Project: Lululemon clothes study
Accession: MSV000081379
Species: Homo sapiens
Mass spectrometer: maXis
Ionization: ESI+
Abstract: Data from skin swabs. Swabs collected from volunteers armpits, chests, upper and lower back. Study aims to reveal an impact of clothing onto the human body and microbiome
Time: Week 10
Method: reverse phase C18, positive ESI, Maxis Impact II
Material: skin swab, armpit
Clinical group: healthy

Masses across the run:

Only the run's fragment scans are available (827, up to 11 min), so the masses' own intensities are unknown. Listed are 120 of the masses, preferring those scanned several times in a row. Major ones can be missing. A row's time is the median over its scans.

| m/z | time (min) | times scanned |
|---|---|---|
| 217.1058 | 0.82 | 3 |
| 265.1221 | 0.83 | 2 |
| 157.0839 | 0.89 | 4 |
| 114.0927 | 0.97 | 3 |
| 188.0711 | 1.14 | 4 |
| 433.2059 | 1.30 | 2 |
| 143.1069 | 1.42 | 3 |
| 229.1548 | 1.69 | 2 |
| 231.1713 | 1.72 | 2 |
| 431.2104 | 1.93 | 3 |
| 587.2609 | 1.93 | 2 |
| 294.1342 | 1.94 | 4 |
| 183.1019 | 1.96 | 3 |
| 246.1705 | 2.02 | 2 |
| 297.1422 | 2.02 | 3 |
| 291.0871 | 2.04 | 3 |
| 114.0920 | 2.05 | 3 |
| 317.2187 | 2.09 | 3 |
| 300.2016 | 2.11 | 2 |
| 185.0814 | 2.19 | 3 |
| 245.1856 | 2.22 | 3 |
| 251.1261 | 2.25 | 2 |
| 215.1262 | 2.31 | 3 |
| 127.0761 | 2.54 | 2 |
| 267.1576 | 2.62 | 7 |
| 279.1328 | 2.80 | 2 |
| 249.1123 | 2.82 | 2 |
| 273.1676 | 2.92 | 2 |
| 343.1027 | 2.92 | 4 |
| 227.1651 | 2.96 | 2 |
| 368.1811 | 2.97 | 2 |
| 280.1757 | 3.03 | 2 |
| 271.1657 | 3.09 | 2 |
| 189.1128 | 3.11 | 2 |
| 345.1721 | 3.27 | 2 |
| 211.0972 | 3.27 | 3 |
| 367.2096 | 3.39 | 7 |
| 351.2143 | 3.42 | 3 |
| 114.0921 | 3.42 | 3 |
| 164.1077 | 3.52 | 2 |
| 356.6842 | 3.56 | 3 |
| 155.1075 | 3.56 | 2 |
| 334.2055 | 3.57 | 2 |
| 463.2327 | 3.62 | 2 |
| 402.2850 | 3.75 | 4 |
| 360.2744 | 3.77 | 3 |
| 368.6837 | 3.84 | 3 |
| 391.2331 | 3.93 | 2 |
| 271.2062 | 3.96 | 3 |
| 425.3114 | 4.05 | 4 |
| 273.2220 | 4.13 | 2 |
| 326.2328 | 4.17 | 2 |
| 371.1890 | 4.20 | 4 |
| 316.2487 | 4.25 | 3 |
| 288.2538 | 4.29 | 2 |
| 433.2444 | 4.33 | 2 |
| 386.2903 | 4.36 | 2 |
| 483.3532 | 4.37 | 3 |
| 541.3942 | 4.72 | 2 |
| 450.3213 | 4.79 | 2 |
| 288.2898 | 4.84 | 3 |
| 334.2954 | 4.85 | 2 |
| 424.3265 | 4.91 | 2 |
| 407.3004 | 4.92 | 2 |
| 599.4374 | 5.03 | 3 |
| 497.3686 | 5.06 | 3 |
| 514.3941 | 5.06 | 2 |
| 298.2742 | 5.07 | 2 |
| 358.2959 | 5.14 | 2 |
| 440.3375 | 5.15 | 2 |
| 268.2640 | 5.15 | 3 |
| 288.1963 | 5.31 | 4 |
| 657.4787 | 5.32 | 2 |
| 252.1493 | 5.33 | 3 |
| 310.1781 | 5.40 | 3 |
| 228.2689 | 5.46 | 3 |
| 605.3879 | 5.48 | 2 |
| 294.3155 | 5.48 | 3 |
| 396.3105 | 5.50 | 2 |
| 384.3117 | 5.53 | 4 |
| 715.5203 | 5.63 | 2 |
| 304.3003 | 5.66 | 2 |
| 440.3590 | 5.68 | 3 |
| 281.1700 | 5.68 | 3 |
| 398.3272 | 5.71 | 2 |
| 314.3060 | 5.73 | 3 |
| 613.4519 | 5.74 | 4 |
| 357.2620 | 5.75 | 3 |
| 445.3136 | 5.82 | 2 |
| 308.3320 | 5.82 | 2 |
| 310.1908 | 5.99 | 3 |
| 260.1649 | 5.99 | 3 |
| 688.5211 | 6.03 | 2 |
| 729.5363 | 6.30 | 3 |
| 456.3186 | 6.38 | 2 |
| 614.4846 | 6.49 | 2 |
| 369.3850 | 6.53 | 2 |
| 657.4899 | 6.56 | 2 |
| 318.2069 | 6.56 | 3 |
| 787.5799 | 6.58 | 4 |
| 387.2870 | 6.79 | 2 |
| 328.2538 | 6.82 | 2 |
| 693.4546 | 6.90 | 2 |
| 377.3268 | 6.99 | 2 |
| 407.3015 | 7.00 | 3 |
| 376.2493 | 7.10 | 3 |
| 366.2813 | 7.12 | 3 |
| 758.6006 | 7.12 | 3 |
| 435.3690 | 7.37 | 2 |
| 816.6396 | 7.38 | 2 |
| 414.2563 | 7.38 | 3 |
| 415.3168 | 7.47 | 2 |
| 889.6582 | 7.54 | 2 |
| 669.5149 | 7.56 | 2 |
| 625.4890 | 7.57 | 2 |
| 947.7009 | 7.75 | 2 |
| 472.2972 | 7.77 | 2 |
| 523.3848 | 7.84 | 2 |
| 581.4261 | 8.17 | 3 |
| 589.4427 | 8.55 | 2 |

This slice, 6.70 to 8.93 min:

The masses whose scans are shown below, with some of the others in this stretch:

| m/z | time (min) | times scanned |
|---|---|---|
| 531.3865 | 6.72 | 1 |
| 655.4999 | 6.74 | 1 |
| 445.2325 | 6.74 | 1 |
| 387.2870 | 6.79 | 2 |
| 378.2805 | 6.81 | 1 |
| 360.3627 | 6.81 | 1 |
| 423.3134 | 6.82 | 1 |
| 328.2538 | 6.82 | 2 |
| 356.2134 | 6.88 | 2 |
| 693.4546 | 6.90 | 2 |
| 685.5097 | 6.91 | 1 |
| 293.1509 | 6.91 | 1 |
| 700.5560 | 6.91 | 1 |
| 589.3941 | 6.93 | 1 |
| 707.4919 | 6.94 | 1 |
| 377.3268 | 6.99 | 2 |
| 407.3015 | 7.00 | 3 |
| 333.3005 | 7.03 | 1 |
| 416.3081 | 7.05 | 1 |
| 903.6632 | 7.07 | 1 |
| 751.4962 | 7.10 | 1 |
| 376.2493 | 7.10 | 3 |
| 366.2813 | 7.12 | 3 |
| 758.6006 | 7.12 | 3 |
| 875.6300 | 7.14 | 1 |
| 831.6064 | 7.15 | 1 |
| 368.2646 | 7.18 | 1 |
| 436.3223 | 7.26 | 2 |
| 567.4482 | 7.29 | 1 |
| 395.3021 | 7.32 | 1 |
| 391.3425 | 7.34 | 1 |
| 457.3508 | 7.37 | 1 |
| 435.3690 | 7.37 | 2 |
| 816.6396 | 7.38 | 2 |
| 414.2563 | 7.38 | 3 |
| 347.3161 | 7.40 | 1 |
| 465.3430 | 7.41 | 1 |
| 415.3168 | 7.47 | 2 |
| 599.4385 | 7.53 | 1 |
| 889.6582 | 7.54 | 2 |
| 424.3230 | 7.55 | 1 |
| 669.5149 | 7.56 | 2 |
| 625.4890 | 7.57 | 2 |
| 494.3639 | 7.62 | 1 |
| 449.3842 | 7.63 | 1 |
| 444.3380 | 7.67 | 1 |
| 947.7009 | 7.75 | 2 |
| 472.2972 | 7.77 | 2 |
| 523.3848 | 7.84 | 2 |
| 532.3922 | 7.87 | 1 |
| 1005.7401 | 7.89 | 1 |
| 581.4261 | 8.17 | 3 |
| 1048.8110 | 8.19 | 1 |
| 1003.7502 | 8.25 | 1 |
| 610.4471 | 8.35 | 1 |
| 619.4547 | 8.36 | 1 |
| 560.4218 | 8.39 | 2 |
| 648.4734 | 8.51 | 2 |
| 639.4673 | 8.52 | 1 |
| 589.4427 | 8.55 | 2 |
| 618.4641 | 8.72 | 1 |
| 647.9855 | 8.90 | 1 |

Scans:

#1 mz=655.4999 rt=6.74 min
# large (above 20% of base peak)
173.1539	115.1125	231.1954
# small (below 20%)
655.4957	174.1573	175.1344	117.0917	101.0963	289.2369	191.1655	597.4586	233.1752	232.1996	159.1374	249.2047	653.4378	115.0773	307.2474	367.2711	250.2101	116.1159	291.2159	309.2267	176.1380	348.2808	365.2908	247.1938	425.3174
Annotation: Fragment formulas: 231.1954 C13H27O3+, 175.1344 C9H19O3+, 173.1539 C10H21O2+, 115.1125 C7H15O+. Ion C34H71O11+, likely [M+H]+ of C34H70O11; structure open. Estimated probability 0.96.
Chance of each structure for C34H70O11 [M+H]+:
- 0.23 CCCCOC(C)COC(C)COC(C)COC(C)COC(C)COC(C)COC(C)COC(C)COC(C)COC(C)CO
- 0.08 CCCCOCC(C)OCC(C)OCC(C)OCC(C)OCC(C)OCC(C)OCC(C)OCC(C)OCC(C)OCC(C)O (in silico)
- 0.69 something else

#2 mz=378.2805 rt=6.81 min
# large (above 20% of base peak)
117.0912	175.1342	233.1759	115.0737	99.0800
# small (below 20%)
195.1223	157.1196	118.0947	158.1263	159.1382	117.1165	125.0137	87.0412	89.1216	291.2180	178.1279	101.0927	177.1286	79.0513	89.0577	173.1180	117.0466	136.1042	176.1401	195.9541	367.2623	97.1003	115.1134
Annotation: Fragments with one fitting formula: 115.1134 C7H15O+, 97.1003 C7H13+. Ranked ion formulas (unconfirmed): C19H40NO6+ 0.11. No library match.

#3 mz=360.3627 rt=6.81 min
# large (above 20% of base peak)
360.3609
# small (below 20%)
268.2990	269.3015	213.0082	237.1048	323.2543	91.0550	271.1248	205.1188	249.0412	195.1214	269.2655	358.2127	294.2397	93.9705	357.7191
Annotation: Fragments: 268.2990 C18H38N+, 91.0550 C7H7+. Cetalkonium, CCCCCCCCCCCCCCCC[N+](C)(C)Cc1ccccc1 or a close isomer (C25H46N, [M]+).

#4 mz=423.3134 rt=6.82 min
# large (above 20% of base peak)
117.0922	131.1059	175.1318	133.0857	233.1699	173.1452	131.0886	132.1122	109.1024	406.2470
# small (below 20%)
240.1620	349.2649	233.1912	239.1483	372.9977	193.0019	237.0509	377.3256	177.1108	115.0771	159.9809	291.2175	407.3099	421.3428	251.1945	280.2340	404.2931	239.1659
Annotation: Fragments with one fitting formula: 115.0771 C6H11O2+, 109.1024 C8H13+. No formula scored well. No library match.

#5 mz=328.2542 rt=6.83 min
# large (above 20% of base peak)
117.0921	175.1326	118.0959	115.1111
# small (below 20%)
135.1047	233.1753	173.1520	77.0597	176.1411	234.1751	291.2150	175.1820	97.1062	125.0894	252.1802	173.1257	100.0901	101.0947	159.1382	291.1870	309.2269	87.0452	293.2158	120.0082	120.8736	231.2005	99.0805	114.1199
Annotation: Fragments with one fitting formula: 87.0452 C4H7O2+, 77.0597 C3H9O2+. No formula scored well. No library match.

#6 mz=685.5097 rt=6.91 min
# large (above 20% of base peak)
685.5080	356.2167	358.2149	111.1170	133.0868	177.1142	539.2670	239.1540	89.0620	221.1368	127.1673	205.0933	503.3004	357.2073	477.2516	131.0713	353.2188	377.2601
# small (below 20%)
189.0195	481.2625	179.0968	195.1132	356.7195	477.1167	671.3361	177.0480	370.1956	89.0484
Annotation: Tentative composition C35H73O12+. Another ion of the same compound would help confirm this.

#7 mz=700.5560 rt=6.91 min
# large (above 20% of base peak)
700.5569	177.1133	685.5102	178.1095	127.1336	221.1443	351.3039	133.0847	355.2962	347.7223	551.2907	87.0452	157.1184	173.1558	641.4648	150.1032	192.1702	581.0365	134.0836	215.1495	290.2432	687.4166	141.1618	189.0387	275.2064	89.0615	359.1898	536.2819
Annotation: Assigned product ions: 351.3039 C26H39+, 178.1095 C7H16NO4+, 177.1133 C8H17O4+. Tentative composition C36H78NO11+.

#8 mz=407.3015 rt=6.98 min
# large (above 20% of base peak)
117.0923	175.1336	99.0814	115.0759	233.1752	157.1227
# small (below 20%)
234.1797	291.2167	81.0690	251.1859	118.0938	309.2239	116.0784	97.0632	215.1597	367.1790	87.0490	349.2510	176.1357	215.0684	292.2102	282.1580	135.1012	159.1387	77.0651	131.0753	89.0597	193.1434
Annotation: Assigned ions: 175.1336 C9H19O3+, 117.0923 C6H13O2+, 99.0814 C6H11O+. The ion is C21H43O7+. Estimated probability 0.99.
Chance of each structure:
- 0.07 PPG (7), CC(O)COC(C)COC(C)COC(C)COC(C)COC(C)COC(C)CO as [M+H-H2O]+
- 0.03 C=CCOCC(C)OCC(C)OCC(C)OCC(C)OCC(C)OCC(C)O as [M+H]+
- 0.90 something else

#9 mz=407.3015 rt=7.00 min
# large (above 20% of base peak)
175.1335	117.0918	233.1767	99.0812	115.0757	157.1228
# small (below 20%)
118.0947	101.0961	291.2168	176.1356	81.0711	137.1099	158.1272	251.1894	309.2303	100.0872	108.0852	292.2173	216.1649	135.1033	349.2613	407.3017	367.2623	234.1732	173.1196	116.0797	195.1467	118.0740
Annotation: Assigned ions: 233.1767 C12H25O4+, 175.1335 C9H19O3+, 157.1228 C9H17O2+, 117.0918 C6H13O2+, 115.0757 C6H11O2+, 99.0812 C6H11O+. The ion is C21H43O7+. Estimated probability 0.99. Likely class: Organooxygen compounds.
Chance of each structure:
- 0.07 PPG (7), CC(O)COC(C)COC(C)COC(C)COC(C)COC(C)COC(C)CO as [M+H-H2O]+
- 0.03 C=CCOCC(C)OCC(C)OCC(C)OCC(C)OCC(C)OCC(C)O as [M+H]+
- 0.90 something else

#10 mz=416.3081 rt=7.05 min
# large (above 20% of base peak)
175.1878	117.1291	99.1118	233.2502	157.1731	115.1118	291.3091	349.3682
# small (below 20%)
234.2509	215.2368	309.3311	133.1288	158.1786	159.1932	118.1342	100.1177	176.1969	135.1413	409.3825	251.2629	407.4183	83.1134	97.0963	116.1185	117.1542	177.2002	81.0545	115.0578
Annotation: Fragments with one fitting formula: 117.1291 C7H17O+, 116.1185 C5H14N3+. No formula scored well. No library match.

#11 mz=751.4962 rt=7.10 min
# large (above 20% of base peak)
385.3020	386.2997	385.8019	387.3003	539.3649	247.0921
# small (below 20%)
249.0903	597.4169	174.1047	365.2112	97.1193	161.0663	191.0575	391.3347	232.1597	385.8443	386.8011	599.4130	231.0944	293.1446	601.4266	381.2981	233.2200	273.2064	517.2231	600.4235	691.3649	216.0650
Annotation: Tentative composition C37H76KO12+. Another ion of the same compound would help confirm this.

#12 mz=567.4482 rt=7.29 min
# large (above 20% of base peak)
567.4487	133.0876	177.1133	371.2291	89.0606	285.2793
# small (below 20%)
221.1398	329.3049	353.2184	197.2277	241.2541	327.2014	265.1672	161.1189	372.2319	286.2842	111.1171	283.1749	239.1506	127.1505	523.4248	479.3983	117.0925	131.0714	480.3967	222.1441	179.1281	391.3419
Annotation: Fragments: 371.2291 C16H35O9+, 177.1133 C8H17O4+, 133.0876 C6H13O3+, 89.0606 C4H9O2+. Ion C30H63O9+, likely [M+H]+ of C30H62O9; structure open. Estimated probability 0.95. Likely class: Organooxygen compounds.
Chance of each structure for C30H62O9 [M+H]+:
- 0.49 CCCCCCCCCCCCCCOCCOCCOCCOCCOCCOCCOCCOCCO
- 0.51 something else

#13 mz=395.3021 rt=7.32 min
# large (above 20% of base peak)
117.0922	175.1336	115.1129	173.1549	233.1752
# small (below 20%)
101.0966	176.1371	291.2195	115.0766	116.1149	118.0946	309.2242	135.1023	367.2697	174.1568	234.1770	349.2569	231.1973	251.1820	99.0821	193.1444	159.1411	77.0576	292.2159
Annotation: Peaks explained: 175.1336 C9H19O3+, 117.0922 C6H13O2+, 115.1129 C7H15O+. Ion C20H43O7+, likely [M+H]+ of C20H42O7; structure open. Estimated probability 0.96.

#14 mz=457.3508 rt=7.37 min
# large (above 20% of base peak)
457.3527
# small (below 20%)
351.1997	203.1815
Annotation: Tentative composition C24H50NaO6+. Another ion of the same compound would help confirm this.

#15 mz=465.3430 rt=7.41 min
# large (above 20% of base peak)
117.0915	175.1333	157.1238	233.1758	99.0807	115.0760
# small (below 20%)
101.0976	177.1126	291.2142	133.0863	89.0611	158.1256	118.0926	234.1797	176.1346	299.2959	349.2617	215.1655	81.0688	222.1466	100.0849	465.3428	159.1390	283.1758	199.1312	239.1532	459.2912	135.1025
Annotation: Assigned ions: 175.1333 C9H19O3+, 117.0915 C6H13O2+. Ion C24H49O8+, likely [M+H]+ of C24H48O8; structure open. Estimated probability 0.73.
Chance of each structure:
- 0.16 PPG (8), CC(O)COC(C)COC(C)COC(C)COC(C)COC(C)COC(C)COC(C)CO as [M+H-H2O]+
- 0.04 1,5,9,13,17,21,25,29-octaoxacyclodotriacontane, C1COCCCOCCCOCCCOCCCOCCCOCCCOCCCOC1 as [M+H]+
- 0.80 something else

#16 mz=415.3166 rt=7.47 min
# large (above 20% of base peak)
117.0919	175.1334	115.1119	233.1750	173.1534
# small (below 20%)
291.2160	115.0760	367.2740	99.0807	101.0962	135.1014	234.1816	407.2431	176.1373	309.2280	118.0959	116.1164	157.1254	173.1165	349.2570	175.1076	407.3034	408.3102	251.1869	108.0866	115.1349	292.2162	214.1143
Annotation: Fragments with one fitting formula: 135.1014 C6H15O3+. Ranked ion formulas (unconfirmed): C22H43N2O5+ 0.19. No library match.

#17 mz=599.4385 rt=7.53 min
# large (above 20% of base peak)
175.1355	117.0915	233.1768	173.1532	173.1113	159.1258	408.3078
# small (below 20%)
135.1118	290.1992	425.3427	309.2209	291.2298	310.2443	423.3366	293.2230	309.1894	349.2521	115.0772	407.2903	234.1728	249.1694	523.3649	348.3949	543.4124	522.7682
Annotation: Fragments: 233.1768 C12H25O4+, 117.0915 C6H13O2+. Tentative composition C30H63O11+.

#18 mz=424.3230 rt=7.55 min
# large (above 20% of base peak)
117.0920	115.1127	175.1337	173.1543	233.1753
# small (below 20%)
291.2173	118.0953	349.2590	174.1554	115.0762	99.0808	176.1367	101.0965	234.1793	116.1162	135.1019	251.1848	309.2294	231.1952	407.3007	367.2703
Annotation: Ranked ion formulas (unconfirmed): C21H46NO7+ 0.09. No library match.

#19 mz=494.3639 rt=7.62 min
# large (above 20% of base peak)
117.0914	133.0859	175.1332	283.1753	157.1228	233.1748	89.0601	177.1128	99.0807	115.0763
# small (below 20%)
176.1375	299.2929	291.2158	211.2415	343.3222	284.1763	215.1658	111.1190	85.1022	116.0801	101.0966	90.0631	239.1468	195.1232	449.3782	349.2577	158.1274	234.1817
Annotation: Fragments with one fitting formula: 89.0601 C4H9O2+, 85.1022 C6H13+. Ranked ion formulas (unconfirmed): C25H52NO8+ 0.10. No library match.

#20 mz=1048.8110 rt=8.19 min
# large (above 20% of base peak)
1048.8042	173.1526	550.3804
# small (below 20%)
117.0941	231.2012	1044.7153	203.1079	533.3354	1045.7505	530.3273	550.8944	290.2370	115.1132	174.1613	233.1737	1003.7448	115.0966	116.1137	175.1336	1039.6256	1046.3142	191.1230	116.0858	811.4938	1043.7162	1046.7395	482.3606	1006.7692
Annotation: Neutral losses: C3H6 to 1006.7692. Fragments with one fitting formula: 174.1613 C8H20N3O+. No formula scored well. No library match.

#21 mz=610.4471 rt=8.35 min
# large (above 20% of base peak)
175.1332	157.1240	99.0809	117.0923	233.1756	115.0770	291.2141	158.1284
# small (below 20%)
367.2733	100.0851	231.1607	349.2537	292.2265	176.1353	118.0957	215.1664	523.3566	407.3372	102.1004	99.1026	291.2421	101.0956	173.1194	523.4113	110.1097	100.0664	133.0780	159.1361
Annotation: Fragments with one fitting formula: 157.1240 C9H17O2+, 115.0770 C6H11O2+. No formula scored well. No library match.

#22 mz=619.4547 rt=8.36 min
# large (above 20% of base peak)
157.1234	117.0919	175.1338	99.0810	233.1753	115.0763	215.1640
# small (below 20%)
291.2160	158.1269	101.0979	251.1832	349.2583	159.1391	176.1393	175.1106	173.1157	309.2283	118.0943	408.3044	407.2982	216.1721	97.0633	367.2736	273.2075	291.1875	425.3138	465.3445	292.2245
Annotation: Fragments with one fitting formula: 101.0979 C6H13O+. Ranked ion formulas (unconfirmed): C37H63O7+ 0.41; C35H64NaO7+ 0.08. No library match.

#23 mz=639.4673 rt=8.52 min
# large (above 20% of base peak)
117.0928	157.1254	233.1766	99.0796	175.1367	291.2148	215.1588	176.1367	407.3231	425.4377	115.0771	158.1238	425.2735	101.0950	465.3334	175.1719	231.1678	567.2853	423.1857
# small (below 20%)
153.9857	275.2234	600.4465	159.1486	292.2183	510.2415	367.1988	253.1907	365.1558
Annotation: Fragments: 291.2148 C15H31O5+, 233.1766 C12H25O4+, 117.0928 C6H13O2+, 99.0796 C6H11O+. Tentative composition C33H67O11+.

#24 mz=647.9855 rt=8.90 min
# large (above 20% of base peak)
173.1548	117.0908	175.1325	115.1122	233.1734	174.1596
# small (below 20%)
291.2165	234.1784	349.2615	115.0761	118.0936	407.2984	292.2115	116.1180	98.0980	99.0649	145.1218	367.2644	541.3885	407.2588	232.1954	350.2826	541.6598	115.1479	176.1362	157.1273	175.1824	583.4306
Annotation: Fragments with one fitting formula: 115.1479 C8H19+, 99.0649 C3H7N4+, 98.0980 C6H12N+. No formula scored well. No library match.

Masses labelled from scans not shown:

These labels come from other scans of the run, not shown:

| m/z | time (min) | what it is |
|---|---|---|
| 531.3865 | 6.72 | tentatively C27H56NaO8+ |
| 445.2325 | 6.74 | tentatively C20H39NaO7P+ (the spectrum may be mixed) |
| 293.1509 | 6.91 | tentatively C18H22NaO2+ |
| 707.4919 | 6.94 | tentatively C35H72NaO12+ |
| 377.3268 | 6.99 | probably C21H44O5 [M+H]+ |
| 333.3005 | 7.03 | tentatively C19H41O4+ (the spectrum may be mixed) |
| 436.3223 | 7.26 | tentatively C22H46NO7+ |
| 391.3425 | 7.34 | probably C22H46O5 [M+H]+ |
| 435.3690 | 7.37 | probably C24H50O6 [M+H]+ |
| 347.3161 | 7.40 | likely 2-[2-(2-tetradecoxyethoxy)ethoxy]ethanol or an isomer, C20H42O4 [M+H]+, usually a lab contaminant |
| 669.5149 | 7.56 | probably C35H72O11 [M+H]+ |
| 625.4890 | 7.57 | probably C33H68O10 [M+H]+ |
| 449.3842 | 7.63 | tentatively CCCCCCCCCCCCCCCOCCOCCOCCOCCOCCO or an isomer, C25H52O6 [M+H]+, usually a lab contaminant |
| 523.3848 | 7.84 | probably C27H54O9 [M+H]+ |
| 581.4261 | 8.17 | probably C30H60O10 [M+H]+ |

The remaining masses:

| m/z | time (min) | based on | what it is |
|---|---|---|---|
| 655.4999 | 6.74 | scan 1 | probably C34H70O11 [M+H]+ |
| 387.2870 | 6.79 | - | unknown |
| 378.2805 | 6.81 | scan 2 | unknown |
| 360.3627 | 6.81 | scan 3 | likely Cetalkonium or an isomer, C25H46N [M]+, usually a lab contaminant |
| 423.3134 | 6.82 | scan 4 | unknown |
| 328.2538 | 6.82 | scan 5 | unknown |
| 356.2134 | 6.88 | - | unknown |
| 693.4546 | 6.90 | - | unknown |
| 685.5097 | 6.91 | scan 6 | tentatively C35H73O12+ |
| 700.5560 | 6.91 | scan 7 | tentatively C36H78NO11+ |
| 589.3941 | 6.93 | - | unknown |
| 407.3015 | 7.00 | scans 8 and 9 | C21H43O7+ |
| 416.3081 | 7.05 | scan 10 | unknown |
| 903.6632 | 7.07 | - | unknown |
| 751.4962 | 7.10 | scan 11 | tentatively C37H76KO12+ |
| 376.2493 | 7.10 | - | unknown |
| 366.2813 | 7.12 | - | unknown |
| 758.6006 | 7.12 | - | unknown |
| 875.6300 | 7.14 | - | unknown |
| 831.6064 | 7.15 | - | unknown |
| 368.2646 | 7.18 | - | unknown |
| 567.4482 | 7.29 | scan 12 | probably C30H62O9 [M+H]+ |
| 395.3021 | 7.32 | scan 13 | probably C20H42O7 [M+H]+ |
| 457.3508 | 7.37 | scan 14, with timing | probably [M+Na]+ of the molecule that gives 435.3690 (C24H50O6) |
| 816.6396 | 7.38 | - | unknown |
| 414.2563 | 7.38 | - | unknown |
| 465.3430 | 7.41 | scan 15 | probably C24H48O8 [M+H]+ |
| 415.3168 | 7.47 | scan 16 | unknown |
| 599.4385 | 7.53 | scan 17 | tentatively C30H63O11+ |
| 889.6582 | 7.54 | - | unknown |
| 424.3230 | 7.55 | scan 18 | unknown |
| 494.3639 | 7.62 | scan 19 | unknown |
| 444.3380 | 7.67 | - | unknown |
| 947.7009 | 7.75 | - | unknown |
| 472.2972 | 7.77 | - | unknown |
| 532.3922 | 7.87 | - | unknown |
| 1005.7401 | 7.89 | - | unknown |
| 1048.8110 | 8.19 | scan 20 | unknown |
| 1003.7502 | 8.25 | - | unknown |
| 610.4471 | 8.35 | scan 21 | unknown |
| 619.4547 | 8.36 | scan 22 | unknown |
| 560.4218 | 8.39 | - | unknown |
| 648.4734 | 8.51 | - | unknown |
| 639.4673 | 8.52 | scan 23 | tentatively C33H67O11+ |
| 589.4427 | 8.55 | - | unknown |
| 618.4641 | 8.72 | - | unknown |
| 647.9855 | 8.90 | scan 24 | unknown |

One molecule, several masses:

- At 7.37 min, 2 masses probably come from one molecule, C24H50O6: 435.3690 [M+H]+ and 457.3508 [M+Na]+.